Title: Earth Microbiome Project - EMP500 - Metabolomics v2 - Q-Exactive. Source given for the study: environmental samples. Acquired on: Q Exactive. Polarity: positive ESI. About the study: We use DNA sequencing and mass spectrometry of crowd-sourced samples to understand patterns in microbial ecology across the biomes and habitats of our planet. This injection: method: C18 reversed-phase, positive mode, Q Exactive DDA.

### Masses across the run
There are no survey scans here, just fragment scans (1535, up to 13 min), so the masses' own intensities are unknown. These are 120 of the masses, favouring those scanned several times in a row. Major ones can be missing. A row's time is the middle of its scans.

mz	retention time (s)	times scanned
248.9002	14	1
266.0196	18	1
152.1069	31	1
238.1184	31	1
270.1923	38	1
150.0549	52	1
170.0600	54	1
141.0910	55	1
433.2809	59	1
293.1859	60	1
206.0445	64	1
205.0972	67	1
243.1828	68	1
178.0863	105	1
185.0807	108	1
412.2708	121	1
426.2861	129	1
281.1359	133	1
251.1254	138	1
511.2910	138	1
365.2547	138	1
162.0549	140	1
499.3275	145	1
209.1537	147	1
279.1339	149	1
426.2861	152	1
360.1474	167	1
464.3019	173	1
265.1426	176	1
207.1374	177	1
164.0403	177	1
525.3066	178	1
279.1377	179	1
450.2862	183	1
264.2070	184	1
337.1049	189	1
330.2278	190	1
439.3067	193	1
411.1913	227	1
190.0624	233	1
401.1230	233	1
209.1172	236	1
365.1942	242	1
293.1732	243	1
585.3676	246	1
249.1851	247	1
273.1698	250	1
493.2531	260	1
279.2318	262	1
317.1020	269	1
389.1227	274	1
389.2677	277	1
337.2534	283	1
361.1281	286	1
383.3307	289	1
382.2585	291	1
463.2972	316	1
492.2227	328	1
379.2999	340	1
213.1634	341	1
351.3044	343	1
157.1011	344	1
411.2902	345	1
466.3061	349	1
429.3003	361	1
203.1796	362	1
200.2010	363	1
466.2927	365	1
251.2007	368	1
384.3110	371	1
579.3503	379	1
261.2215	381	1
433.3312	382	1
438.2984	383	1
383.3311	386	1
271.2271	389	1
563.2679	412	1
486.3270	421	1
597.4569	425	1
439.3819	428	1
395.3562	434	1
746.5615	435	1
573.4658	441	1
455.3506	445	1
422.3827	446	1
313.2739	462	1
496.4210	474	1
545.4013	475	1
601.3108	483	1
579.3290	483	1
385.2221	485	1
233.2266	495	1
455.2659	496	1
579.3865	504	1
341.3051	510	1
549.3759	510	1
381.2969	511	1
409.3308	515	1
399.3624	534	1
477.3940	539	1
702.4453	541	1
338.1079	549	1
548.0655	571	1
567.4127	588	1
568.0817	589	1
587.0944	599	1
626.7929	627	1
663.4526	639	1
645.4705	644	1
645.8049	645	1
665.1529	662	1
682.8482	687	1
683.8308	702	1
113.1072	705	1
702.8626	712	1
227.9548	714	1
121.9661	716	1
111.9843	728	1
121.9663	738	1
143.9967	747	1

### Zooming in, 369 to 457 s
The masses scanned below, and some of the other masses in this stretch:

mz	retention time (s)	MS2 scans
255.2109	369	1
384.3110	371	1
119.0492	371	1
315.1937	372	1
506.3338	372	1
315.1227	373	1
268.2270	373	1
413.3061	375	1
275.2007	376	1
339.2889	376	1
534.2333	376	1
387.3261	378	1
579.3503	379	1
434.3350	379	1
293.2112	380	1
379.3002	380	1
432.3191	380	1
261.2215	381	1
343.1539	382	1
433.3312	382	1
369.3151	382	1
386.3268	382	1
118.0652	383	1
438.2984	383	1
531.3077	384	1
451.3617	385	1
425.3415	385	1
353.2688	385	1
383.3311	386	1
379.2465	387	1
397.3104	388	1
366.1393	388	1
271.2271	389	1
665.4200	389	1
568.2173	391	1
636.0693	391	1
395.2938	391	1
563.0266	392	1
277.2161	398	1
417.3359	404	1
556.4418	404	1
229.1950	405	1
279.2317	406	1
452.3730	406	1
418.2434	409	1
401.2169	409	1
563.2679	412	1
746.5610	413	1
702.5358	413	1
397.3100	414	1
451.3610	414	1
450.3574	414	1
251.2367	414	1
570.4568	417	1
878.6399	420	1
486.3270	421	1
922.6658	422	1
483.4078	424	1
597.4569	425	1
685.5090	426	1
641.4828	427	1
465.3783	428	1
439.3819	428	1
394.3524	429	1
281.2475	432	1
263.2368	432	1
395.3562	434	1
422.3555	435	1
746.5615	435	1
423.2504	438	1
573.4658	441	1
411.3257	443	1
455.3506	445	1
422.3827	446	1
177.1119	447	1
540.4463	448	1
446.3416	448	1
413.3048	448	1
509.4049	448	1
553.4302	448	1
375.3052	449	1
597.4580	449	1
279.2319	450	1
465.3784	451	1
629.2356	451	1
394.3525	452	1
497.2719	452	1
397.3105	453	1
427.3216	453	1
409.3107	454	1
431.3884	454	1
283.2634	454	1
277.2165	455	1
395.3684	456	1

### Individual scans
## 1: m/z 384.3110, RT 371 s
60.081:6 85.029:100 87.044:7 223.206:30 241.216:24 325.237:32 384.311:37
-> CAR 15:1, C22H41NO4, [M+H]+; acylcarnitine by its class-specific fragments.
Peaks:
- 60.081 C3H10N+
- 85.029 C4H5O2+
- 87.044 C4H7O2+
- 223.206 C15H27O+ (C7H15NO3 lost)
- 241.216 C15H29O2+ (C7H13NO2 lost)
- 325.237 C19H33O4+ (C3H9N lost)
- 384.311 C22H42NO4+ precursor

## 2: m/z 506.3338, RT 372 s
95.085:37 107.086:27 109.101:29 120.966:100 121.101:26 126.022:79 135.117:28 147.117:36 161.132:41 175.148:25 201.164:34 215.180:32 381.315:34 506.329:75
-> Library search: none. Formula: undetermined. Fragments with one fitting formula: 161.132 C12H17+, 147.117 C11H15+, 135.117 C10H15+, 121.101 C9H13+, 109.101 C8H13+, 107.086 C8H11+, 95.085 C7H11+.

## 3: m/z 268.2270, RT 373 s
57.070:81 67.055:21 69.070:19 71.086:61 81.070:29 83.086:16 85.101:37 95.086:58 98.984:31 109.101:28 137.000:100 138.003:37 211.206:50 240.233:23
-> Ion formula C16H30NO2+; adduct and structure open. Estimated probability 1.00.
Peaks:
- 57.070 C4H9+
- 67.055 C5H7+
- 69.070 C5H9+ (C11H21NO2 lost)
- 71.086 C5H11+ (C11H19NO2 lost)
- 81.070 C6H9+ (C10H21NO2 lost)
- 83.086 C6H11+ (C10H19NO2 lost)
- 85.101 C6H13+ (C10H17NO2 lost)
- 95.086 C7H11+ (C9H19NO2 lost)
- 109.101 C8H13+ (C8H17NO2 lost)
- 211.206 C14H27O+ (C2H3NO lost)
- 240.233 C15H30NO+ (CO lost)

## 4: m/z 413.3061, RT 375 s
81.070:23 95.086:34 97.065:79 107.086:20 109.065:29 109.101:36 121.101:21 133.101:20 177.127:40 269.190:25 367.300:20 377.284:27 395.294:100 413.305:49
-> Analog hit: a known compound | CC(CCCC(C)C1CCC2C3C(O)C=C4CC(=O)CCC4(C)C3CCC12C)C(=O)O | [M+H]+ | delta -18.0106 | -H2O. (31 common, 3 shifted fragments) That gives C27H41O3+. Treat the relationship as a lead only.
Peaks:
- 81.070 C6H9+
- 95.086 C7H11+
- 97.065 C6H9O+
- 107.086 C8H11+
- 109.065 C7H9O+
- 133.101 C10H13+
- 177.127 C12H17O+
- 269.190 C19H25O+ (C8H16O2 lost)
- 367.300 C26H39O+ (CH2O2 lost)
- 377.284 C27H37O+ (2 H2O lost)
- 395.294 C27H39O2+ (H2O lost)
- 413.305 C27H41O3+ precursor

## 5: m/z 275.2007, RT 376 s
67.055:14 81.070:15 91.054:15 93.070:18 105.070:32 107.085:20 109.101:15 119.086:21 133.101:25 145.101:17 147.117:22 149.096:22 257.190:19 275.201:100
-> Ion formula C18H27O2+; adduct and structure open. Estimated probability 1.00.
Peaks:
- 67.055 C5H7+
- 81.070 C6H9+ (C12H18O2 lost)
- 91.054 C7H7+ (C11H20O2 lost)
- 93.070 C7H9+ (C11H18O2 lost)
- 105.070 C8H9+ (C10H18O2 lost)
- 107.085 C8H11+ (C10H16O2 lost)
- 109.101 C8H13+ (C10H14O2 lost)
- 119.086 C9H11+ (C9H16O2 lost)
- 133.101 C10H13+ (C8H14O2 lost)
- 145.101 C11H13+ (C7H14O2 lost)
- 147.117 C11H15+ (C7H12O2 lost)
- 149.096 C10H13O+ (C8H14O lost)
- 257.190 C18H25O+ (H2O lost)
- 275.201 C18H27O2+ precursor

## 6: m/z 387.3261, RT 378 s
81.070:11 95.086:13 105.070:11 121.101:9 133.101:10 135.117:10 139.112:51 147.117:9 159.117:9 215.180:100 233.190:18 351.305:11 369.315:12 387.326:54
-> Ion formula C26H43O2+; adduct and structure open. A better scan would help confirm this. Estimated probability 0.91.
Peaks:
- 81.070 C6H9+
- 95.086 C7H11+
- 105.070 C8H9+
- 121.101 C9H13+
- 133.101 C10H13+
- 135.117 C10H15+
- 139.112 C9H15O+
- 147.117 C11H15+
- 159.117 C12H15+
- 215.180 C16H23+ (C10H20O2 lost)
- 233.190 C16H25O+ (C10H18O lost)
- 351.305 C26H39+ (2 H2O lost)
- 369.315 C26H41O+ (H2O lost)
- 387.326 C26H43O2+ precursor

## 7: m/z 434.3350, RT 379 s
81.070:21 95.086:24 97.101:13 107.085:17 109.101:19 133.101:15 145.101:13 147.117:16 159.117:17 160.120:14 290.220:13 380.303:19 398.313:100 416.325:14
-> Ion formula C27H45O4+; adduct and structure open. What was isolated is the M+1 isotope of that ion. Estimated probability 0.98.

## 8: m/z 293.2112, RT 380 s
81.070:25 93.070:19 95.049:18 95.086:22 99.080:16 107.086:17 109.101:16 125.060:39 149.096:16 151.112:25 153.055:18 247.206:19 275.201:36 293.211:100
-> Ion formula C18H29O3+; adduct and structure open. Estimated probability 1.00.
Peaks:
- 81.070 C6H9+
- 93.070 C7H9+
- 95.049 C6H7O+ (C12H22O2 lost)
- 95.086 C7H11+ (C11H18O3 lost)
- 99.080 C6H11O+ (C12H18O2 lost)
- 107.086 C8H11+ (C10H18O3 lost)
- 109.101 C8H13+ (C10H16O3 lost)
- 125.060 C7H9O2+ (C11H20O lost)
- 149.096 C10H13O+ (C8H16O2 lost)
- 151.112 C10H15O+ (C8H14O2 lost)
- 153.055 C8H9O3+ (C10H20 lost)
- 247.206 C17H27O+ (CH2O2 lost)
- 275.201 C18H27O2+ (H2O lost)
- 293.211 C18H29O3+ precursor

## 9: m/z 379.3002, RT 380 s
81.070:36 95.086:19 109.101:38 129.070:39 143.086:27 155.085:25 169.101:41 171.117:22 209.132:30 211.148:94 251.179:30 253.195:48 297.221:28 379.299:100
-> Ion formula C27H39O+; adduct and structure open. Estimated probability 0.99. Likely class: Steroids and steroid derivatives.
Peaks:
- 81.070 C6H9+
- 95.086 C7H11+
- 109.101 C8H13+
- 129.070 C10H9+
- 143.086 C11H11+
- 155.085 C12H11+
- 169.101 C13H13+
- 171.117 C13H15+
- 209.132 C16H17+ (C11H22O lost)
- 211.148 C16H19+ (C11H20O lost)
- 251.179 C19H23+ (C8H16O lost)
- 253.195 C19H25+ (C8H14O lost)
- 297.221 C21H29O+ (C6H10 lost)
- 379.299 C27H39O+ precursor

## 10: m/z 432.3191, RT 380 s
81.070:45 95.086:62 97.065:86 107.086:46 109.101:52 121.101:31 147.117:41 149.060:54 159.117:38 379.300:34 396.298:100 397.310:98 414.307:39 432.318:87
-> Tentative composition C27H43O4+. What was isolated is the M+1 isotope of that ion. Estimated probability 0.79.

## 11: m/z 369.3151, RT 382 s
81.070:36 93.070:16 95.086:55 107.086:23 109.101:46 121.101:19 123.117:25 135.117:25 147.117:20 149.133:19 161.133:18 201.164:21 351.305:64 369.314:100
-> Level 3: related to the [M+H-H2O]+ ion of 22R-hydroxycholesterol (LMST01010086), CC(C)CCC(O)C(C)C1CCC2C3CC=C4CC(O)CCC4(C)C3CCC12C, with -CH4 (-16.0313 Da). 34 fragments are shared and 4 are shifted. That gives C26H41O+. The link is tentative.
Peaks:
- 81.070 C6H9+
- 93.070 C7H9+
- 95.086 C7H11+
- 107.086 C8H11+
- 109.101 C8H13+
- 121.101 C9H13+
- 123.117 C9H15+
- 135.117 C10H15+
- 147.117 C11H15+
- 149.133 C11H17+
- 161.133 C12H17+
- 201.164 C15H21+ (C11H20O lost)
- 351.305 C26H39+ (H2O lost)
- 369.314 C26H41O+ precursor

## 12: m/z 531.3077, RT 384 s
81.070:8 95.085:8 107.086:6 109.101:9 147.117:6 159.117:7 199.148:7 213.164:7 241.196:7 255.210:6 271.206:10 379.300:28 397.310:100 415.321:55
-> Tentative composition C27H48O8P+.

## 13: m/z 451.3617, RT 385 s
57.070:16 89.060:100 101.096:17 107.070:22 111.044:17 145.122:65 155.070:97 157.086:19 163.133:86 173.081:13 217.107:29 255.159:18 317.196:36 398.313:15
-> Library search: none. Tentative formulas, best first: C24H51O7+, score 0.28. Fragments with one fitting formula: 173.081 C8H13O4+, 163.133 C8H19O3+, 157.086 C8H13O3+, 155.070 C8H11O3+, 145.122 C8H17O2+, 111.044 C6H7O2+, 107.070 C4H11O3+, 101.096 C6H13O+, 89.060 C4H9O2+, 57.070 C4H9+. Possible markers: 89.060 (polyethylene glycol unit).

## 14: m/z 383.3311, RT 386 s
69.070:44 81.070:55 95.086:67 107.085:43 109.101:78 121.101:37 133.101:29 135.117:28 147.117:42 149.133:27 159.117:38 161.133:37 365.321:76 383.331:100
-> Ion formula C27H43O+; adduct and structure open. Estimated probability 1.00.
Structure candidates, most likely first:
- CC(C)=CCCC(C)C1CCC2C3C(O)CC4CC(O)CCC4(C)C3CC(O)C12C as [M+H-2H2O]+ (0.06)
- 7-dehydrodesmosterol, CC(C)=CCCC(C)C1CCC2C3=CC=C4CC(O)CCC4(C)C3CCC21C as [M+H]+ (0.04)
- not listed (0.90)
Peaks:
- 69.070 C5H9+
- 81.070 C6H9+
- 95.086 C7H11+
- 107.085 C8H11+
- 109.101 C8H13+
- 121.101 C9H13+
- 133.101 C10H13+
- 135.117 C10H15+
- 147.117 C11H15+
- 149.133 C11H17+
- 159.117 C12H15+
- 161.133 C12H17+
- 365.321 C27H41+ (H2O lost)
- 383.331 C27H43O+ precursor

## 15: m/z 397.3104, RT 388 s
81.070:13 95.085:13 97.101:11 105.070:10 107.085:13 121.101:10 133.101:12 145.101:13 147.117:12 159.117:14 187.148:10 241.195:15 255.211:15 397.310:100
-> Ion formula C27H41O2+; adduct and structure open. Estimated probability 1.00.
Peaks:
- 81.070 C6H9+
- 95.085 C7H11+
- 97.101 C7H13+
- 105.070 C8H9+
- 107.085 C8H11+
- 121.101 C9H13+
- 133.101 C10H13+
- 145.101 C11H13+
- 147.117 C11H15+
- 159.117 C12H15+
- 187.148 C14H19+
- 241.195 C18H25+ (C9H16O2 lost)
- 255.211 C19H27+ (C8H14O2 lost)
- 397.310 C27H41O2+ precursor

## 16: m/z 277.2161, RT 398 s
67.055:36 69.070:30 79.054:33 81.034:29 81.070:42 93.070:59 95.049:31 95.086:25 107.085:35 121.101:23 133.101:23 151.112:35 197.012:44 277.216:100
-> Ion formula C18H29O2+; adduct and structure open. Estimated probability 1.00.
Peaks:
- 67.055 C5H7+
- 69.070 C5H9+
- 79.054 C6H7+ (C12H22O2 lost)
- 81.034 C5H5O+ (C13H24O lost)
- 81.070 C6H9+ (C12H20O2 lost)
- 93.070 C7H9+ (C11H20O2 lost)
- 95.049 C6H7O+ (C12H22O lost)
- 95.086 C7H11+ (C11H18O2 lost)
- 107.085 C8H11+ (C10H18O2 lost)
- 121.101 C9H13+ (C9H16O2 lost)
- 133.101 C10H13+ (C8H16O2 lost)
- 151.112 C10H15O+ (C8H14O lost)
- 277.216 C18H29O2+ precursor

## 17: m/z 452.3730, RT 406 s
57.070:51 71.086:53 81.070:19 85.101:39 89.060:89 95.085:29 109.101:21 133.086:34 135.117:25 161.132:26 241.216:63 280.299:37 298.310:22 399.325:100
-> Ion formula C27H50NO4+; adduct and structure open. Estimated probability 1.00.
Peaks:
- 57.070 C4H9+
- 71.086 C5H11+
- 81.070 C6H9+
- 85.101 C6H13+
- 95.085 C7H11+
- 109.101 C8H13+
- 135.117 C10H15+
- 161.132 C12H17+
- 241.216 C15H29O2+
- 280.299 C19H38N+ (C8H12O4 lost)
- 298.310 C19H40NO+ (C8H10O3 lost)
- 399.325 C27H43O2+ (2 H2O + NH3 lost)

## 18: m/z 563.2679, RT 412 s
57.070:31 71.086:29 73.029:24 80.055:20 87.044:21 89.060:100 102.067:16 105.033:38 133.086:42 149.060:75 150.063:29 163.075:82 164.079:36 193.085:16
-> Ion C29H40NO10+, likely [M+NH4]+ of C29H36O10; structure open. What was isolated is the M+1 isotope of that ion. Estimated probability 0.84.

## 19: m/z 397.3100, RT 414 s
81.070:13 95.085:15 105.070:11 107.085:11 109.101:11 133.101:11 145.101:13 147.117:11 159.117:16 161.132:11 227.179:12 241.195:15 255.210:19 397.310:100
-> Ion formula C27H41O2+; adduct and structure open. Estimated probability 1.00.
Peaks:
- 81.070 C6H9+
- 95.085 C7H11+
- 105.070 C8H9+
- 107.085 C8H11+
- 109.101 C8H13+
- 133.101 C10H13+
- 145.101 C11H13+
- 147.117 C11H15+
- 159.117 C12H15+
- 161.132 C12H17+
- 227.179 C17H23+ (C10H18O2 lost)
- 241.195 C18H25+ (C9H16O2 lost)
- 255.210 C19H27+ (C8H14O2 lost)
- 397.310 C27H41O2+ precursor

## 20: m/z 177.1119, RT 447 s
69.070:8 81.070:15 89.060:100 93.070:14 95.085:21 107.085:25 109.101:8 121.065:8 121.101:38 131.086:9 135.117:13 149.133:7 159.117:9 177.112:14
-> Ion formula C8H17O4+; adduct and structure open. Estimated probability 0.99.
Peaks:
- 69.070 C5H9+ (C3H8O4 lost)
- 81.070 C6H9+
- 89.060 C4H9O2+ (C4H8O2 lost)
- 93.070 C7H9+
- 95.085 C7H11+
- 177.112 C8H17O4+ precursor

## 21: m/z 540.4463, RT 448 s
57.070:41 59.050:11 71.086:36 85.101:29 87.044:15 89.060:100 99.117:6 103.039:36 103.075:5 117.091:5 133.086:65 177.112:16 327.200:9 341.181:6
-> Ion C28H62NO8+, likely [M+NH4]+ of C28H58O8; structure open. Estimated probability 0.98. Likely class: Organooxygen compounds.
Structure candidates for C28H58O8 [M+NH4]+, most likely first:
- CCCCCCCCCCCCCCOCCOCCOCCOCCOCCOCCOCCO (0.48)
- not listed (0.52)
Peaks:
- 57.070 C4H9+
- 59.050 C3H7O+
- 71.086 C5H11+
- 85.101 C6H13+
- 87.044 C4H7O2+
- 99.117 C7H15+
- 103.039 C4H7O3+
- 103.075 C5H11O2+
- 117.091 C6H13O2+
- 327.200 C14H31O8+

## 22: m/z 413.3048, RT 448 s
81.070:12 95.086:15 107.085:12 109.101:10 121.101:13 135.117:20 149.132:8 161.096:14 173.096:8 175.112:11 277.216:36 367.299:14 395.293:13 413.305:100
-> Ion C27H41O3+, likely [M+H]+ of C27H40O3; structure open. Estimated probability 0.95. Likely class: Steroids and steroid derivatives.
Structure candidates for C27H40O3 [M+H]+, most likely first:
- CC(CCCC(C)C1CCC2C3C=CC4=CC(=O)CCC4(C)C3CCC12C)C(=O)O (in silico) (0.15)
- COC(=O)CCCCC(C)C1CCC2C3C=CC4=CC(=O)CCC4(C)C3CCC12C (0.04)
- not listed (0.81)
Peaks:
- 81.070 C6H9+
- 95.086 C7H11+
- 107.085 C8H11+
- 109.101 C8H13+
- 121.101 C9H13+
- 135.117 C10H15+
- 149.132 C11H17+
- 161.096 C11H13O+
- 173.096 C12H13O+
- 175.112 C12H15O+
- 277.216 C18H29O2+ (C9H12O lost)
- 367.299 C26H39O+ (CH2O2 lost)
- 395.293 C27H39O2+ (H2O lost)
- 413.305 C27H41O3+ precursor

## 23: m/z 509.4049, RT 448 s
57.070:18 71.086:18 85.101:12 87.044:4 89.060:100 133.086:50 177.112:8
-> Ion C27H57O8+, likely [M+H]+ of C27H56O8; structure open. Estimated probability 0.99. Likely class: Organooxygen compounds.
Peaks:
- 57.070 C4H9+
- 71.086 C5H11+
- 85.101 C6H13+
- 87.044 C4H7O2+

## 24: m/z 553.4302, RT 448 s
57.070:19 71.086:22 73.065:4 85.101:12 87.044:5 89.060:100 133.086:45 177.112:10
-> Ion formula C29H61O9+; adduct and structure open. Estimated probability 0.99.
Peaks:
- 57.070 C4H9+
- 71.086 C5H11+
- 73.065 C4H9O+
- 85.101 C6H13+
- 87.044 C4H7O2+
- 89.060 C4H9O2+
- 133.086 C6H13O3+
- 177.112 C8H17O4+

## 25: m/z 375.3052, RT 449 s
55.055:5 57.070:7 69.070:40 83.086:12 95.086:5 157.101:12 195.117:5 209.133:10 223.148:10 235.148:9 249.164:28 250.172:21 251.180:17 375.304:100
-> Ion formula C28H39+; adduct and structure open. Estimated probability 1.00.
Peaks:
- 55.055 C4H7+
- 57.070 C4H9+
- 69.070 C5H9+
- 83.086 C6H11+
- 95.086 C7H11+
- 157.101 C12H13+
- 195.117 C15H15+ (C13H24 lost)
- 209.133 C16H17+ (C12H22 lost)
- 223.148 C17H19+ (C11H20 lost)
- 235.148 C18H19+ (C10H20 lost)
- 249.164 C19H21+ (C9H18 lost)
- 250.172 C19H22+•
- 251.180 C19H23+ (C9H16 lost)
- 375.304 C28H39+ precursor

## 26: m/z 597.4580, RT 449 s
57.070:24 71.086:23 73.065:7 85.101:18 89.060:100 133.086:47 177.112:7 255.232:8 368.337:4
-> Ion C31H65O10+, likely [M+H]+ of C31H64O10; structure open. Estimated probability 0.96.
Structure candidates for C31H64O10 [M+H]+, most likely first:
- CCCCCCCCCCCCCOCCOCCOCCOCCOCCOCCOCCOCCOCCO (0.29)
- CC(C)CCCCCCCCCCOCCOCCOCCOCCOCCOCCOCCOCCOCCO (0.06)
- CCCCCCCCCCC(C)COCCOCCOCCOCCOCCOCCOCCOCCOCCO (0.03)
- not listed (0.62)
Peaks:
- 57.070 C4H9+
- 71.086 C5H11+
- 73.065 C4H9O+
- 85.101 C6H13+
- 89.060 C4H9O2+
- 133.086 C6H13O3+
- 177.112 C8H17O4+
- 255.232 C16H31O2+

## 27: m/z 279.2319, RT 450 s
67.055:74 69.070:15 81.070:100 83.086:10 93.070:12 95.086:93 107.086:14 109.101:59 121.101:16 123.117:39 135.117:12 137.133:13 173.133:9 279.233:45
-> Ion formula C18H31O2+; adduct and structure open. Estimated probability 1.00. Likely class: Fatty Acyls. May be an in-source fragment.
Peaks:
- 67.055 C5H7+
- 69.070 C5H9+
- 81.070 C6H9+ (C12H22O2 lost)
- 83.086 C6H11+ (C12H20O2 lost)
- 93.070 C7H9+ (C11H22O2 lost)
- 95.086 C7H11+ (C11H20O2 lost)
- 107.086 C8H11+ (C10H20O2 lost)
- 109.101 C8H13+ (C10H18O2 lost)
- 121.101 C9H13+ (C9H18O2 lost)
- 123.117 C9H15+ (C9H16O2 lost)
- 135.117 C10H15+ (C8H16O2 lost)
- 137.133 C10H17+ (C8H14O2 lost)
- 279.233 C18H31O2+ precursor

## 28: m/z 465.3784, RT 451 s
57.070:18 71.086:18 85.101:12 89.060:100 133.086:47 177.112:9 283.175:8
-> Ion C25H53O7+, likely [M+H]+ of C25H52O7; structure open. Estimated probability 0.97. Likely class: Organooxygen compounds.
Peaks:
- 57.070 C4H9+
- 71.086 C5H11+
- 85.101 C6H13+
- 283.175 C12H27O7+ (C13H26 lost)

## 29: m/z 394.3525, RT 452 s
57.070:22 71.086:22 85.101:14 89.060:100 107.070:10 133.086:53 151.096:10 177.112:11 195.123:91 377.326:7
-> Ion C21H48NO5+, likely [M+NH4]+ of C21H44O5; structure open. Estimated probability 0.99.
Peaks:
- 57.070 C4H9+
- 71.086 C5H11+
- 85.101 C6H13+
- 107.070 C4H11O3+
- 151.096 C6H15O4+
- 195.123 C8H19O5+ (C13H29N lost)
- 377.326 C21H45O5+ (NH3 lost)

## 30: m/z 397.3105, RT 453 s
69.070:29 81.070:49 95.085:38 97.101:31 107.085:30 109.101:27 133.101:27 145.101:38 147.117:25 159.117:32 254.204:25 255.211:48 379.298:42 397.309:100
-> Ion formula C27H41O2+; adduct and structure open. Estimated probability 0.98.
Structure candidates for C27H44O4 [M+H-2H2O]+, most likely first:
- 3beta,7alpha-Dihydroxy-5-cholestenoate, CC(CCCC(C)C1CCC2C3C(O)C=C4CC(O)CCC4(C)C3CCC12C)C(=O)O (0.09)
- 3beta,4beta-dihydroxycholest-5-en-26-oate, CC(CCCC(C)C1CCC2C3CC=C4C(O)C(O)CCC4(C)C3CCC12C)C(=O)O (0.05)
- not listed (0.86)
Peaks:
- 69.070 C5H9+
- 81.070 C6H9+
- 95.085 C7H11+
- 97.101 C7H13+
- 107.085 C8H11+
- 109.101 C8H13+
- 133.101 C10H13+
- 145.101 C11H13+
- 147.117 C11H15+
- 159.117 C12H15+
- 254.204 C19H26+•
- 255.211 C19H27+ (C8H14O2 lost)
- 397.309 C27H41O2+ precursor

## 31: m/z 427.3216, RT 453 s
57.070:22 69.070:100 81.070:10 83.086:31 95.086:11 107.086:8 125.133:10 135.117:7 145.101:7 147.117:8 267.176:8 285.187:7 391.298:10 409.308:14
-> Ion formula C28H43O3+; adduct and structure open. Estimated probability 1.00.
Peaks:
- 57.070 C4H9+
- 69.070 C5H9+
- 81.070 C6H9+
- 83.086 C6H11+
- 95.086 C7H11+
- 107.086 C8H11+
- 125.133 C9H17+
- 135.117 C10H15+
- 145.101 C11H13+
- 147.117 C11H15+

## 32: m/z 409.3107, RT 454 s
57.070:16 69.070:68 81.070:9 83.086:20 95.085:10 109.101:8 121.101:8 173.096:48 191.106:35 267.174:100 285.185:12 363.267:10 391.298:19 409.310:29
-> Tentative composition C28H41O2+. Estimated probability 0.59.
Peaks:
- 57.070 C4H9+
- 69.070 C5H9+
- 81.070 C6H9+
- 83.086 C6H11+
- 95.085 C7H11+
- 109.101 C8H13+
- 121.101 C9H13+
- 173.096 C12H13O+
- 191.106 C12H15O2+
- 267.174 C19H23O+ (C9H18O lost)
- 285.185 C19H25O2+ (C9H16 lost)
- 363.267 C26H35O+ (C2H6O lost)
- 409.310 C28H41O2+ precursor

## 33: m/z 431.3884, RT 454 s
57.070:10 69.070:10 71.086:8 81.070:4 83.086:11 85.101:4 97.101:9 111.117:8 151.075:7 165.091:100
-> C29H50O2, [M+H]+: alpha-Tocopherol or an isomer (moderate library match). Cc1c(C)c2c(c(C)c1O)CCC(C)(CCCC(C)CCCC(C)CCCC(C)C)O2 The spectrum does not place double bonds or branches.
Peaks:
- 57.070 C4H9+
- 71.086 C5H11+
- 83.086 C6H11+
- 97.101 C7H13+
- 111.117 C8H15+
- 165.091 C10H13O2+

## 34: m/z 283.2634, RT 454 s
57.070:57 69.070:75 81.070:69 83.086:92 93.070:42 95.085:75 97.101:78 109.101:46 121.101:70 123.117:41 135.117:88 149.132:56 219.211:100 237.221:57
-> Level 3: C18H34O2 | [M+H]+ | FA 18:1 or isomer. Double-bond position and branching are not determined.
Peaks:
- 57.070 C4H9+
- 69.070 C5H9+
- 81.070 C6H9+
- 83.086 C6H11+
- 93.070 C7H9+
- 95.085 C7H11+ (C11H24O2 lost)
- 97.101 C7H13+ (C11H22O2 lost)
- 109.101 C8H13+ (C10H22O2 lost)
- 121.101 C9H13+
- 123.117 C9H15+ (C9H20O2 lost)
- 135.117 C10H15+
- 149.132 C11H17+
- 219.211 C16H27+

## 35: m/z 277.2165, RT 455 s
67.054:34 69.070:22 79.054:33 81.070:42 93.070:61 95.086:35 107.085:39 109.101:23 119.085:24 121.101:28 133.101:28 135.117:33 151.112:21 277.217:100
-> Ion formula C18H29O2+; adduct and structure open. Estimated probability 1.00.
Peaks:
- 67.054 C5H7+
- 69.070 C5H9+
- 79.054 C6H7+ (C12H22O2 lost)
- 81.070 C6H9+ (C12H20O2 lost)
- 93.070 C7H9+ (C11H20O2 lost)
- 95.086 C7H11+ (C11H18O2 lost)
- 107.085 C8H11+ (C10H18O2 lost)
- 109.101 C8H13+ (C10H16O2 lost)
- 119.085 C9H11+ (C9H18O2 lost)
- 121.101 C9H13+ (C9H16O2 lost)
- 133.101 C10H13+ (C8H16O2 lost)
- 135.117 C10H15+ (C8H14O2 lost)
- 151.112 C10H15O+ (C8H14O lost)
- 277.217 C18H29O2+ precursor

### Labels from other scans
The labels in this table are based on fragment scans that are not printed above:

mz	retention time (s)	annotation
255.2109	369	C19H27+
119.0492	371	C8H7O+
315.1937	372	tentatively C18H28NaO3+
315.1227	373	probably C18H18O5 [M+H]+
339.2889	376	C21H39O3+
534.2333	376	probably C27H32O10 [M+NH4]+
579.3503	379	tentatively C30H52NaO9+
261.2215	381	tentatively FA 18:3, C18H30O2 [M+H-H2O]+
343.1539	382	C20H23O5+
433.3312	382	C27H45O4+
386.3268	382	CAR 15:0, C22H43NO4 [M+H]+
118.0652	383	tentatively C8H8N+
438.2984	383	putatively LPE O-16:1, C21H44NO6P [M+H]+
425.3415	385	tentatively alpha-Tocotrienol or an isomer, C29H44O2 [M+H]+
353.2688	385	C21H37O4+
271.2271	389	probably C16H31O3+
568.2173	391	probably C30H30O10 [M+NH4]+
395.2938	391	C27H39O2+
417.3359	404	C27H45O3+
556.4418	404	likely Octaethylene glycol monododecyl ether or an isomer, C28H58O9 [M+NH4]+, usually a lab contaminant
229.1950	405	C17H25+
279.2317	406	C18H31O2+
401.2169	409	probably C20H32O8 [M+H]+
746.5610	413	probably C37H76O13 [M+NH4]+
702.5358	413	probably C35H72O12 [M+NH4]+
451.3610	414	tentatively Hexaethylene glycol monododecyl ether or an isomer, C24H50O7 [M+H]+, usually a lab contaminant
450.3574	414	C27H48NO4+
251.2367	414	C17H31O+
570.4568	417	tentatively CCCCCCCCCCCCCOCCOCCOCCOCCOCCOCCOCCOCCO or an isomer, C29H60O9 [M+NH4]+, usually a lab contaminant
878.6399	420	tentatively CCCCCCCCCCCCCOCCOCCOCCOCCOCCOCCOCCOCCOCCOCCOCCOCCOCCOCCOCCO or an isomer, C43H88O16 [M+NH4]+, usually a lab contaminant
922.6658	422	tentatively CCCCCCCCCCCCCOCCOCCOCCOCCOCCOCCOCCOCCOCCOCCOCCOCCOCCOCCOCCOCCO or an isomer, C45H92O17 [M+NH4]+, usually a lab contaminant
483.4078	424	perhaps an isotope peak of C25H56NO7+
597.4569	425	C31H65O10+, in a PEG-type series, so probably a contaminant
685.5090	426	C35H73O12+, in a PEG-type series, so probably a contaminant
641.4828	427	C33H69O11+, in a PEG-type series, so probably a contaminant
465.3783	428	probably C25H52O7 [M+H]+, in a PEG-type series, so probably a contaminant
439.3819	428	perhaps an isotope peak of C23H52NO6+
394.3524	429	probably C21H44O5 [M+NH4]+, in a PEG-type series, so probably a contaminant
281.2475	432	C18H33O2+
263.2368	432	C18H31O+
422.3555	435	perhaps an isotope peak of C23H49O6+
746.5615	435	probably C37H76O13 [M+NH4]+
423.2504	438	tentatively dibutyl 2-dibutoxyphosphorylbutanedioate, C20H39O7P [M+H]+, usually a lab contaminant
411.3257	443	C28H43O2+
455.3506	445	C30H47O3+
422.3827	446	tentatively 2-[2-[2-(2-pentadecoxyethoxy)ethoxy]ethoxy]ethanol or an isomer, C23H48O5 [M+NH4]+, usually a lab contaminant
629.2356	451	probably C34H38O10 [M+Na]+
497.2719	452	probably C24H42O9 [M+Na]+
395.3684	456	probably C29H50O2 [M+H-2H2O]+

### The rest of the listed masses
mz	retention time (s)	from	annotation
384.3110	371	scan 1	CAR 15:1, C22H41NO4 [M+H]+
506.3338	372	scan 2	unassigned
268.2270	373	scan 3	C16H30NO2+
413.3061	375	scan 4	C27H41O3+
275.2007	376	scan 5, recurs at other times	C18H27O2+ (perhaps background, or a peak's tail)
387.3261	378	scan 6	probably C26H43O2+
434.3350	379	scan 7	perhaps an isotope peak of C27H45O4+
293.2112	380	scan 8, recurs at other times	C18H29O3+ (perhaps background, or a peak's tail)
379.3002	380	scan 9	C27H39O+
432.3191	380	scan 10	perhaps an isotope peak of C27H43O4+
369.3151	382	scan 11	C26H41O+
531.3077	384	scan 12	tentatively C27H48O8P+
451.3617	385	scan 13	unassigned
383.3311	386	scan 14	C27H43O+
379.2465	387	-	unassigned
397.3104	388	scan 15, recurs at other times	C27H41O2+ (perhaps background, or a peak's tail)
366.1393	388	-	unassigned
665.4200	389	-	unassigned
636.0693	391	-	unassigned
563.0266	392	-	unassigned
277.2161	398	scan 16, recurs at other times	C18H29O2+ (perhaps background, or a peak's tail)
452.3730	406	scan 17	C27H50NO4+
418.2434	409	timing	probably [M+NH4]+ of the molecule that gives 401.2169 (C20H32O8)
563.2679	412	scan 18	perhaps an isotope peak of C29H40NO10+
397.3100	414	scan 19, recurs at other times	C27H41O2+ (perhaps background, or a peak's tail)
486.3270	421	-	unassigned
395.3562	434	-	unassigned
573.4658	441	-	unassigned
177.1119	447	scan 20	C8H17O4+
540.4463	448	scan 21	probably C28H58O8 [M+NH4]+
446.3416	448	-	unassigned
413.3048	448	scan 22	probably C27H40O3 [M+H]+
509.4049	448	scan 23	probably C27H56O8 [M+H]+, in a PEG-type series, so probably a contaminant
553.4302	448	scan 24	C29H61O9+, in a PEG-type series, so probably a contaminant
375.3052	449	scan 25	C28H39+
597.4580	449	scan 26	probably C31H64O10 [M+H]+, in a PEG-type series, so probably a contaminant
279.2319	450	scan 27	C18H31O2+
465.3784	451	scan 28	probably C25H52O7 [M+H]+, in a PEG-type series, so probably a contaminant
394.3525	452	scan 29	probably C21H44O5 [M+NH4]+, in a PEG-type series, so probably a contaminant
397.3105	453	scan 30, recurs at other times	C27H41O2+ (perhaps background, or a peak's tail)
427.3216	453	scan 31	C28H43O3+
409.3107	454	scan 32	tentatively C28H41O2+
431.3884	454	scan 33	tentatively alpha-Tocopherol or an isomer, C29H50O2 [M+H]+
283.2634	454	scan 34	tentatively FA 18:1 or an isomer, C18H34O2 [M+H]+
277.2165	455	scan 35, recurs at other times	C18H29O2+ (perhaps background, or a peak's tail)

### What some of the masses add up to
- At 409 s, 2 masses probably come from one molecule, C20H32O8: 401.2169 [M+H]+ and 418.2434 [M+NH4]+.